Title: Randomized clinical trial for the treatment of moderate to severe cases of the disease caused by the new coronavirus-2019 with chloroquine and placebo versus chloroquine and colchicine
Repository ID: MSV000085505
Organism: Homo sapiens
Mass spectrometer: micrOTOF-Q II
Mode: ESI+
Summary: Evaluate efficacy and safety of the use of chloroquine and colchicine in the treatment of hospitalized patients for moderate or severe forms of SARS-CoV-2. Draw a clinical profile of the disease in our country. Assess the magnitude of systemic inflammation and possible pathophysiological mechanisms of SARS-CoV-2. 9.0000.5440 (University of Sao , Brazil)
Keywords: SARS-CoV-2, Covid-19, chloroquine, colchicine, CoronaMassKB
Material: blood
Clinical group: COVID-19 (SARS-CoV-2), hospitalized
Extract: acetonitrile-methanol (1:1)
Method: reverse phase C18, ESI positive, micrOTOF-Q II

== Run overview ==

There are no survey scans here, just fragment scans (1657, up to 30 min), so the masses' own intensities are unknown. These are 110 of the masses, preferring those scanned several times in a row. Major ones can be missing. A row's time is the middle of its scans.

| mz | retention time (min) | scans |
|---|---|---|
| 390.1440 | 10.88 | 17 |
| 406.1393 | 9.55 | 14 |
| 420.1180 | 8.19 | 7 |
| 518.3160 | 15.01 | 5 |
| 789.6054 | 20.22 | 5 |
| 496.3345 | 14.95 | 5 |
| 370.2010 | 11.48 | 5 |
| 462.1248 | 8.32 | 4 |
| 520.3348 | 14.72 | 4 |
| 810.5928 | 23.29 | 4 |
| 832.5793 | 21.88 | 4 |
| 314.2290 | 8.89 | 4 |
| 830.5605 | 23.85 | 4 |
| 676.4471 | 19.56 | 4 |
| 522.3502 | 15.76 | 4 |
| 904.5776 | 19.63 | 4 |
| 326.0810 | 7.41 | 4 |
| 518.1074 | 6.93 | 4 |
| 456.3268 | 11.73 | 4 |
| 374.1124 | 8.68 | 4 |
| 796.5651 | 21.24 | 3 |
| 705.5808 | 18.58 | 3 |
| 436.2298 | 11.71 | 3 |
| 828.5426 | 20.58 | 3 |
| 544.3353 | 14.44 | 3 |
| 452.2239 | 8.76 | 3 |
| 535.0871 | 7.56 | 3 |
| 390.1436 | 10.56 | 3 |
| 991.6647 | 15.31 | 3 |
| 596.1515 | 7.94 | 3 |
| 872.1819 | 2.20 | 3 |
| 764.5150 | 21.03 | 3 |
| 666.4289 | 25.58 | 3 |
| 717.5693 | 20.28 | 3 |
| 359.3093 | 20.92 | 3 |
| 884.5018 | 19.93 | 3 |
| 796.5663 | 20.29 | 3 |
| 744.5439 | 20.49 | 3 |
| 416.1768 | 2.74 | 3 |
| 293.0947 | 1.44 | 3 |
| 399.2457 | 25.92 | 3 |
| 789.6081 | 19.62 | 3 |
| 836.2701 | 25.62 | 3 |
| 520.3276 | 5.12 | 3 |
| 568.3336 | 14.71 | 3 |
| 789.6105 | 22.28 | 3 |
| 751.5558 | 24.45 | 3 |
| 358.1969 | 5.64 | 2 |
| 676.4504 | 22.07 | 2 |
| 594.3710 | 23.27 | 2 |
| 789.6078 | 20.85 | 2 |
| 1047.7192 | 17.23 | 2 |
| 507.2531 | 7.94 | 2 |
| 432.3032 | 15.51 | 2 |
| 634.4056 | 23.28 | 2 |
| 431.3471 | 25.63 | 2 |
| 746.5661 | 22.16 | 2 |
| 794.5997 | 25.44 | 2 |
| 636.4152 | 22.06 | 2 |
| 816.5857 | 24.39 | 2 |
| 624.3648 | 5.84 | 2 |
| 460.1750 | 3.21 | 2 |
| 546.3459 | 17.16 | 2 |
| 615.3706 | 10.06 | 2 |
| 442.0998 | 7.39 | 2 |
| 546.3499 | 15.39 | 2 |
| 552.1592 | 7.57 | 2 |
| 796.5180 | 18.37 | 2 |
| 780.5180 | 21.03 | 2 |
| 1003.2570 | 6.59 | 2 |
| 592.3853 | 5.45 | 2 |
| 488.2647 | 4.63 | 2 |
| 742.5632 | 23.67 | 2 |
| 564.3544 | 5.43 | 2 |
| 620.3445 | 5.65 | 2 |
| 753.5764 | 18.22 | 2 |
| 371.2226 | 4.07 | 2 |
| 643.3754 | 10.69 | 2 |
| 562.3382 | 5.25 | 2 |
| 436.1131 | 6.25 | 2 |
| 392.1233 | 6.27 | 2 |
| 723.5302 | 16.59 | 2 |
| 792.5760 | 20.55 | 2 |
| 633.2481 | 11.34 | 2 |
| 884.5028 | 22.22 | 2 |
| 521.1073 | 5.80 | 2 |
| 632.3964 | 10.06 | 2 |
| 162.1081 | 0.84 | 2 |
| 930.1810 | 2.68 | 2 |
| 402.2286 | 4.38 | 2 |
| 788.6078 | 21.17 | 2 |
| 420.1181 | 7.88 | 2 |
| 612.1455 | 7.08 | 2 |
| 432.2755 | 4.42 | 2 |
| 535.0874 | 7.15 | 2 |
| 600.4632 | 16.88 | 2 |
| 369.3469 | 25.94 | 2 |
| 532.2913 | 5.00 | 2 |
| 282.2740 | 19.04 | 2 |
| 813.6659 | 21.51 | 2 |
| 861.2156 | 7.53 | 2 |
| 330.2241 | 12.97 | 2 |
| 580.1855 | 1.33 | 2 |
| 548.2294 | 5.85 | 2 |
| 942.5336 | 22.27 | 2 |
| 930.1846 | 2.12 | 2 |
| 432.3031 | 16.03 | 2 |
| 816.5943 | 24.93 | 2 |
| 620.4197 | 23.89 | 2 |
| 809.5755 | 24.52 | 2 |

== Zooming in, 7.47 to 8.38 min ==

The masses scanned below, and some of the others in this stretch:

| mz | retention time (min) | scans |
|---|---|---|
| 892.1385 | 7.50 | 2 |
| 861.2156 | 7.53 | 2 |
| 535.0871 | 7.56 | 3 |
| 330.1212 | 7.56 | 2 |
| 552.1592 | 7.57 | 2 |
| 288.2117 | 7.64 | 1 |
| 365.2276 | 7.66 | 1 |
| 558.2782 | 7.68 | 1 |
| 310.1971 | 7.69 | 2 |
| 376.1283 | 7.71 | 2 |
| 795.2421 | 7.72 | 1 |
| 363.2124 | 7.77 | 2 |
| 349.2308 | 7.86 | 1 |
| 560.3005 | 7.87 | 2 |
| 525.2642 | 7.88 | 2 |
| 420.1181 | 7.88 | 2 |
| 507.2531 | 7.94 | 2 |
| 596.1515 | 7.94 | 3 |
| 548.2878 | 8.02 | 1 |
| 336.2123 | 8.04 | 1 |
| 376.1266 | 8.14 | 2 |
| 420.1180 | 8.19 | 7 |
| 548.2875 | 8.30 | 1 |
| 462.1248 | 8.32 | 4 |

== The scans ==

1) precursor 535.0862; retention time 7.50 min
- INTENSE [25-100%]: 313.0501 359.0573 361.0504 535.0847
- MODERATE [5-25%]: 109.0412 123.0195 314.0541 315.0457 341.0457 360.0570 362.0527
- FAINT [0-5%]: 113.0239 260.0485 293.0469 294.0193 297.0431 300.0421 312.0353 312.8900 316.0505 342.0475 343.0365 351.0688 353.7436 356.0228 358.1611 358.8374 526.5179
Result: Best ion formula, uncertain: C24H21ClFN2O9+.
Peaks:
360.0570 C22H12ClFNO+
535.0847 C24H21ClFN2O9+ (precursor)

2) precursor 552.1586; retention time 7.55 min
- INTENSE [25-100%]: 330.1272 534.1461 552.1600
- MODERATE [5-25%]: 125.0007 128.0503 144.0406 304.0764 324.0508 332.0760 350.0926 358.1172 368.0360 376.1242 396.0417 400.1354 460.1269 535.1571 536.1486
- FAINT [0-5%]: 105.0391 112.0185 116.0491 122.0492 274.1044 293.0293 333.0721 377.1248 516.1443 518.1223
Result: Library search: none. Formula candidates: C30H27NNaO8+ 0.20; C24H27FN3O11+ 0.12. Mass differences fit H2O to 534.1461, C6H8O6 to 376.1242.

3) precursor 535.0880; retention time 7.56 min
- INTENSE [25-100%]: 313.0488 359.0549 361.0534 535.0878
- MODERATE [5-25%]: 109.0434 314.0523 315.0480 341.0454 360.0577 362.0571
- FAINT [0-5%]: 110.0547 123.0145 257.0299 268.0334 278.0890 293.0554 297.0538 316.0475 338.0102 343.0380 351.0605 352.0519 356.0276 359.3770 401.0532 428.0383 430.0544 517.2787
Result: Best ion formula, uncertain: C24H21ClFN2O9+.
Peaks:
109.0434 C7H6F+
535.0878 C24H21ClFN2O9+ (precursor)

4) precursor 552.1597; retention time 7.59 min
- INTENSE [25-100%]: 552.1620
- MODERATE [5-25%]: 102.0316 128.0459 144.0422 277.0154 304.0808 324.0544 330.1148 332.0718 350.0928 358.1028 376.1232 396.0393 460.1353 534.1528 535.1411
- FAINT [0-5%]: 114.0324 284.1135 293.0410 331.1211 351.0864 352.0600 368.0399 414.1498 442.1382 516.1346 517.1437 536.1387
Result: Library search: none. Formula candidates: C27H26N3O10+ 0.31. Mass differences fit H2O to 534.1528.

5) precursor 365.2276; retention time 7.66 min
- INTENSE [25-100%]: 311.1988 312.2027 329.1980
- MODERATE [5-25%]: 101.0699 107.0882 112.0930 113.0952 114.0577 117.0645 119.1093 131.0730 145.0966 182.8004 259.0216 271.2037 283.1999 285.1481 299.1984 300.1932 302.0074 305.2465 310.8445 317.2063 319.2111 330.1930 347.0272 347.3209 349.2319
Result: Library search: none. Formula: undetermined. Mass differences fit H2O + NH3 to 330.1930, 3 H2O to 311.1988. Fragments with one fitting formula: 117.0645 C4H9N2O2+, 101.0699 C4H9N2O+.

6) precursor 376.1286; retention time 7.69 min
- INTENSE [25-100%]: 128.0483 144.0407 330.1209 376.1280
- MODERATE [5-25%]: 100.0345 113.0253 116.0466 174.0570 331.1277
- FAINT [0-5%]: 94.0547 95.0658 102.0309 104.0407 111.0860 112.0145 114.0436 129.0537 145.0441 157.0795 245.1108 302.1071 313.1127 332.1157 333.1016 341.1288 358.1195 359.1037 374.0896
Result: [M+H]+ of C18H21N3O4S; a weak lead is Cc1onc(-c2ccccc2)c1C(=O)NCC1NC(C(=O)O)C(C)(C)S1 or something close to it.
Peaks:
112.0145 C3H2N3O2+
128.0483 C9H6N+
144.0407 C4H6N3O3+
174.0570 C7H12NO2S+
358.1195 C18H20N3O3S+ loss of H2O
359.1037 C18H19N2O4S+ loss of NH3
376.1280 C18H22N3O4S+ (precursor)
Candidates for C18H21N3O4S [M+H]+, with the chance of each:
Cc1onc(-c2ccccc2)c1C(=O)NCC1NC(C(=O)O)C(C)(C)S1: 42%
none of these: 58%

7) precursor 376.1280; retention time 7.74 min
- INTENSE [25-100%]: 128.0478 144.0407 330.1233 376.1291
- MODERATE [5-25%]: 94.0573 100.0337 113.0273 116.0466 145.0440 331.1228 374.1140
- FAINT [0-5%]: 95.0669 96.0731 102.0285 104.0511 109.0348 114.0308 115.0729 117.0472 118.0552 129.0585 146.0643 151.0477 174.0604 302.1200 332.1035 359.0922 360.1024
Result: [M+H]+ of C18H21N3O4S; a weak lead is Cc1onc(-c2ccccc2)c1C(=O)NCC1NC(C(=O)O)C(C)(C)S1 or something close to it.
Peaks:
104.0511 C4H10NS+
128.0478 C9H6N+
144.0407 C4H6N3O3+
330.1233 C17H20N3O2S+ loss of CH2O2
376.1291 C18H22N3O4S+ (precursor)
Candidates for C18H21N3O4S [M+H]+, with the chance of each:
Cc1onc(-c2ccccc2)c1C(=O)NCC1NC(C(=O)O)C(C)(C)S1: 40%
none of these: 60%

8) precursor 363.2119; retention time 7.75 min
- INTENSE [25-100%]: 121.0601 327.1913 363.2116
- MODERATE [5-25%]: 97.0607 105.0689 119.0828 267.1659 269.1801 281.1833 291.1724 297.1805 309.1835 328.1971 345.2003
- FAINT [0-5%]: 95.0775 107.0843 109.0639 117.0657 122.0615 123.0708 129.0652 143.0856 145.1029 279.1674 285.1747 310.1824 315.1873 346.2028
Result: Best ion formula, uncertain: C21H31O5+.

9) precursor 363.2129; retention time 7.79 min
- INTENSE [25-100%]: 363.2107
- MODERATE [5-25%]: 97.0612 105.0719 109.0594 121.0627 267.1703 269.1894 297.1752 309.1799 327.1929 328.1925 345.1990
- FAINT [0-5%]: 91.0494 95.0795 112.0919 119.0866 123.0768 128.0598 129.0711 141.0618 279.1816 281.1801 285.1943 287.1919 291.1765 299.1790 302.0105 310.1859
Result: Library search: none. Formula: undetermined. Mass differences fit 2 H2O to 327.1929, 3 H2O to 309.1799.

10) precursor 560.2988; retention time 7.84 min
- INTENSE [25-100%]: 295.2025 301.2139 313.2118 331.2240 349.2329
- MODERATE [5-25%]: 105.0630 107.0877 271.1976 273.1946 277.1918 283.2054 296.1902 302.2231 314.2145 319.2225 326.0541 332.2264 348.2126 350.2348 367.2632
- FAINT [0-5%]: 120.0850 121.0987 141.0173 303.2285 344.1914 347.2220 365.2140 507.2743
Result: Best ion formula, uncertain: C27H46NO11+. A better scan would help confirm this.
Peaks:
141.0173 C6H5O4+
277.1918 C21H25+
283.2054 C20H27O+
295.2025 C21H27O+
301.2139 C20H29O2+
319.2225 C20H31O3+
331.2240 C21H31O3+
347.2220 C21H31O4+
349.2329 C21H33O4+
365.2140 C17H33O8+
367.2632 C25H35O2+
507.2743 C24H43O11+ loss of C3H3N

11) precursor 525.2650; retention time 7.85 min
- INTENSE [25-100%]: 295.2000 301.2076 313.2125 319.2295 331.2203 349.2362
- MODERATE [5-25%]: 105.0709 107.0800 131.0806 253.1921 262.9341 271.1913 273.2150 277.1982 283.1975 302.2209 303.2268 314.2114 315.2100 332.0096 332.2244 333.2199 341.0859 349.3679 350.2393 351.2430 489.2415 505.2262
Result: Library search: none. Formula: undetermined. Mass differences fit C6H8O6 to 349.2362. Fragments with one fitting formula: 107.0800 C3H11N2O2+.

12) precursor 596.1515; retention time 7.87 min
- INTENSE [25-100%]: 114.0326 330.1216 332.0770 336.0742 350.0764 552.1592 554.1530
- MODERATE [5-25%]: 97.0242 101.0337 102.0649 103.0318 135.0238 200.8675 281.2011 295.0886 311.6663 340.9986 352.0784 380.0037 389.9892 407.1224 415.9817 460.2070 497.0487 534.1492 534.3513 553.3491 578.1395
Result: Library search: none. Formula candidates: C25H30N3O12S+ 0.29. Mass differences fit H2O to 578.1395, CO2 to 552.1592.

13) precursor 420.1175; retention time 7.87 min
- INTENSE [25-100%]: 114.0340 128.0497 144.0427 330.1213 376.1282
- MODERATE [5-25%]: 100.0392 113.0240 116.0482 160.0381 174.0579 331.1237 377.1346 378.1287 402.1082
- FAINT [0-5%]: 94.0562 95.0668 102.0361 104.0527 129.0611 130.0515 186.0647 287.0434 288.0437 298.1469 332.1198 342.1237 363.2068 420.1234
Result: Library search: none. Formula: undetermined. Mass differences fit CO2 to 376.1282. Fragments with one fitting formula: 128.0497 C9H6N+, 113.0240 C5H5O3+, 100.0392 C4H6NO2+.

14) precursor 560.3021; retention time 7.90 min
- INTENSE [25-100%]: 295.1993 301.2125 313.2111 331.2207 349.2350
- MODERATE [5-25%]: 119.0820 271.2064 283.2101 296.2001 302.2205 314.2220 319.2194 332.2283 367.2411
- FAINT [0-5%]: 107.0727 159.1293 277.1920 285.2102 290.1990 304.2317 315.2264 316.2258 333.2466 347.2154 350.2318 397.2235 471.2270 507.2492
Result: Best ion formula, uncertain: C27H46NO11+. A better scan would help confirm this.

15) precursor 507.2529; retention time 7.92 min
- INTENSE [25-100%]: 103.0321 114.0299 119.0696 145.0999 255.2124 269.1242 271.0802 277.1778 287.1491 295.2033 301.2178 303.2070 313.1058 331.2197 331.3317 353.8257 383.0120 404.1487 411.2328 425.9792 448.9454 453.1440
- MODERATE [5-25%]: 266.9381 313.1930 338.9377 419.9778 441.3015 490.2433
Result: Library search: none. Formula: undetermined. Mass differences fit C6H8O6 to 331.2197. Fragments with one fitting formula: 119.0696 C5H11O3+.

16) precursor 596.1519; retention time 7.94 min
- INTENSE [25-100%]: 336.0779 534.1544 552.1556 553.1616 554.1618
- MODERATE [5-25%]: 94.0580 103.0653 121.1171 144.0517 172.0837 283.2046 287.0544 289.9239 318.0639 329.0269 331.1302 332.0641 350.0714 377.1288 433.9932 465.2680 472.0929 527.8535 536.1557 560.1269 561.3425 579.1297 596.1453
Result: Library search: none. Formula: undetermined. Mass differences fit NH3 to 579.1297, 2 H2O to 560.1269.

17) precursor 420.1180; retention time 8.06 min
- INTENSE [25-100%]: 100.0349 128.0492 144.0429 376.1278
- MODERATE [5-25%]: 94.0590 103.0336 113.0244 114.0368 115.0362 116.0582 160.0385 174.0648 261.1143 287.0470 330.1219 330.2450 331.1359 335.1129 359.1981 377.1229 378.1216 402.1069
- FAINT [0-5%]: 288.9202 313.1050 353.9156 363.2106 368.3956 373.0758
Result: Best formula C20H19F2N3O3S as [M+H]+; not identified further.
Peaks:
115.0362 C6H5F2+
144.0429 C9H6NO+
174.0648 C9H8N3O+
287.0470 C14H11N2O3S+
376.1278 C19H20F2N3OS+ loss of CO2
402.1069 C20H18F2N3O2S+ loss of H2O

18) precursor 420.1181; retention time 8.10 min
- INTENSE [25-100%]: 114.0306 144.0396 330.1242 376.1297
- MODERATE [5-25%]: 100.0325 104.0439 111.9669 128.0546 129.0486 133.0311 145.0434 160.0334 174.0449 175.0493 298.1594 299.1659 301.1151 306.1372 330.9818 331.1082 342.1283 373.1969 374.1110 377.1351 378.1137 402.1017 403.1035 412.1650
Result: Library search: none. Formula: undetermined. Mass differences fit CO2 to 376.1297, CH2O2 to 374.1110.

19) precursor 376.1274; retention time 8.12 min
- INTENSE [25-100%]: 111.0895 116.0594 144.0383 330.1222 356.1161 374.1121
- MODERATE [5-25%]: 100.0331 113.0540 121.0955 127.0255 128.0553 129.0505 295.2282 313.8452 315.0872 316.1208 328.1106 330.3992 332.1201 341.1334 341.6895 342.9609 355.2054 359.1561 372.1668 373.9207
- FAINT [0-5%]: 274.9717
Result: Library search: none. Formula: undetermined. Mass differences fit CH2O2 to 330.1222. Fragments with one fitting formula: 121.0955 C4H13N2O2+.

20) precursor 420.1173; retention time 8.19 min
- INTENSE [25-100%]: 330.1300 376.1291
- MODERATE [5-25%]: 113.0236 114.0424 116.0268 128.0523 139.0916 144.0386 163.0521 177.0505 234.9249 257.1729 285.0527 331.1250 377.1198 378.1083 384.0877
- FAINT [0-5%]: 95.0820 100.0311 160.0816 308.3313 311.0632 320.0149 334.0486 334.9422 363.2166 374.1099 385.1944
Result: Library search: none. Formula: undetermined. Mass differences fit C2H2O to 378.1083, CO2 to 376.1291. Fragments with one fitting formula: 113.0236 C5H5O3+.

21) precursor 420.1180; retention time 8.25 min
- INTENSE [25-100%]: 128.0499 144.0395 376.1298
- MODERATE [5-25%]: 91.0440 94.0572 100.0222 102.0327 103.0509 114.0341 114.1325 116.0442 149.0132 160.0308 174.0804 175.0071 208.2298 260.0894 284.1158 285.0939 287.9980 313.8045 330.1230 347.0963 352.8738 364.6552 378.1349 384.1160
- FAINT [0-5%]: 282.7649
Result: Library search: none. Formula candidates: C17H21F3N3O4S+ 0.81. The first would be C17H20F3N3O4S as [M+H]+. Assuming C17H21F3N3O4S+: fragments: 376.1298 C16H21F3N3O2S+, 103.0509 C3H7N2O2+, 102.0327 C7H4N+, 100.0222 C4H6NS+. Mass differences fit CO2 to 376.1298.

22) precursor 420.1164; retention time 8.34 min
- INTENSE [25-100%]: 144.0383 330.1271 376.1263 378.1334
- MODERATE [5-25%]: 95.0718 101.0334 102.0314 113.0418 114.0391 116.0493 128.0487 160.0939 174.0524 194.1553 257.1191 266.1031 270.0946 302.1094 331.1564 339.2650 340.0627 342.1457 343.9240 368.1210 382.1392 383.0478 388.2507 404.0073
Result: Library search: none. Formula candidates: C18H22F3NO5P+ 0.67. The first would be C18H21F3NO5P as [M+H]+. Assuming C18H22F3NO5P+: peaks explained: 376.1263 C17H22F3NO3P+, 160.0939 C8H12F2N+, 113.0418 C3H7F2O2+. Mass differences fit CO2 to 376.1263.

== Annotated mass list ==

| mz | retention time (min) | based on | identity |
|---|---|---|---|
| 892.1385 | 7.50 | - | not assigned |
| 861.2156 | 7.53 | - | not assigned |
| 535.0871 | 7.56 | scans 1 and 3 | tentatively C24H21ClFN2O9+ |
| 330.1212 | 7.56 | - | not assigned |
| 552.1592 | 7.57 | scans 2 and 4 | not assigned |
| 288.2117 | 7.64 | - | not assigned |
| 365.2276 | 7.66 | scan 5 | not assigned |
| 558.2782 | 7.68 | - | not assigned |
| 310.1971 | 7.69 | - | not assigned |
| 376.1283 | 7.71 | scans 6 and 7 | tentatively Cc1onc(-c2ccccc2)c1C(=O)NCC1NC(C(=O)O)C(C)(C)S1 or an isomer, C18H21N3O4S [M+H]+ |
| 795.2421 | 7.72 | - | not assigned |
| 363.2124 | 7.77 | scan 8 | tentatively C21H31O5+ |
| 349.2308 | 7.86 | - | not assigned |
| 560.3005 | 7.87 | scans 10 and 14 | tentatively C27H46NO11+ |
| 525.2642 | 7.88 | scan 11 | not assigned |
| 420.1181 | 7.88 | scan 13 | not assigned |
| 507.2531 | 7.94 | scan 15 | not assigned |
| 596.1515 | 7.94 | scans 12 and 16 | not assigned |
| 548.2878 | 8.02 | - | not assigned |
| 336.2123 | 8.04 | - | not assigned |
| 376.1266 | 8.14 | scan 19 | not assigned |
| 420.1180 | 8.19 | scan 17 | probably C20H19F2N3O3S [M+H]+ |
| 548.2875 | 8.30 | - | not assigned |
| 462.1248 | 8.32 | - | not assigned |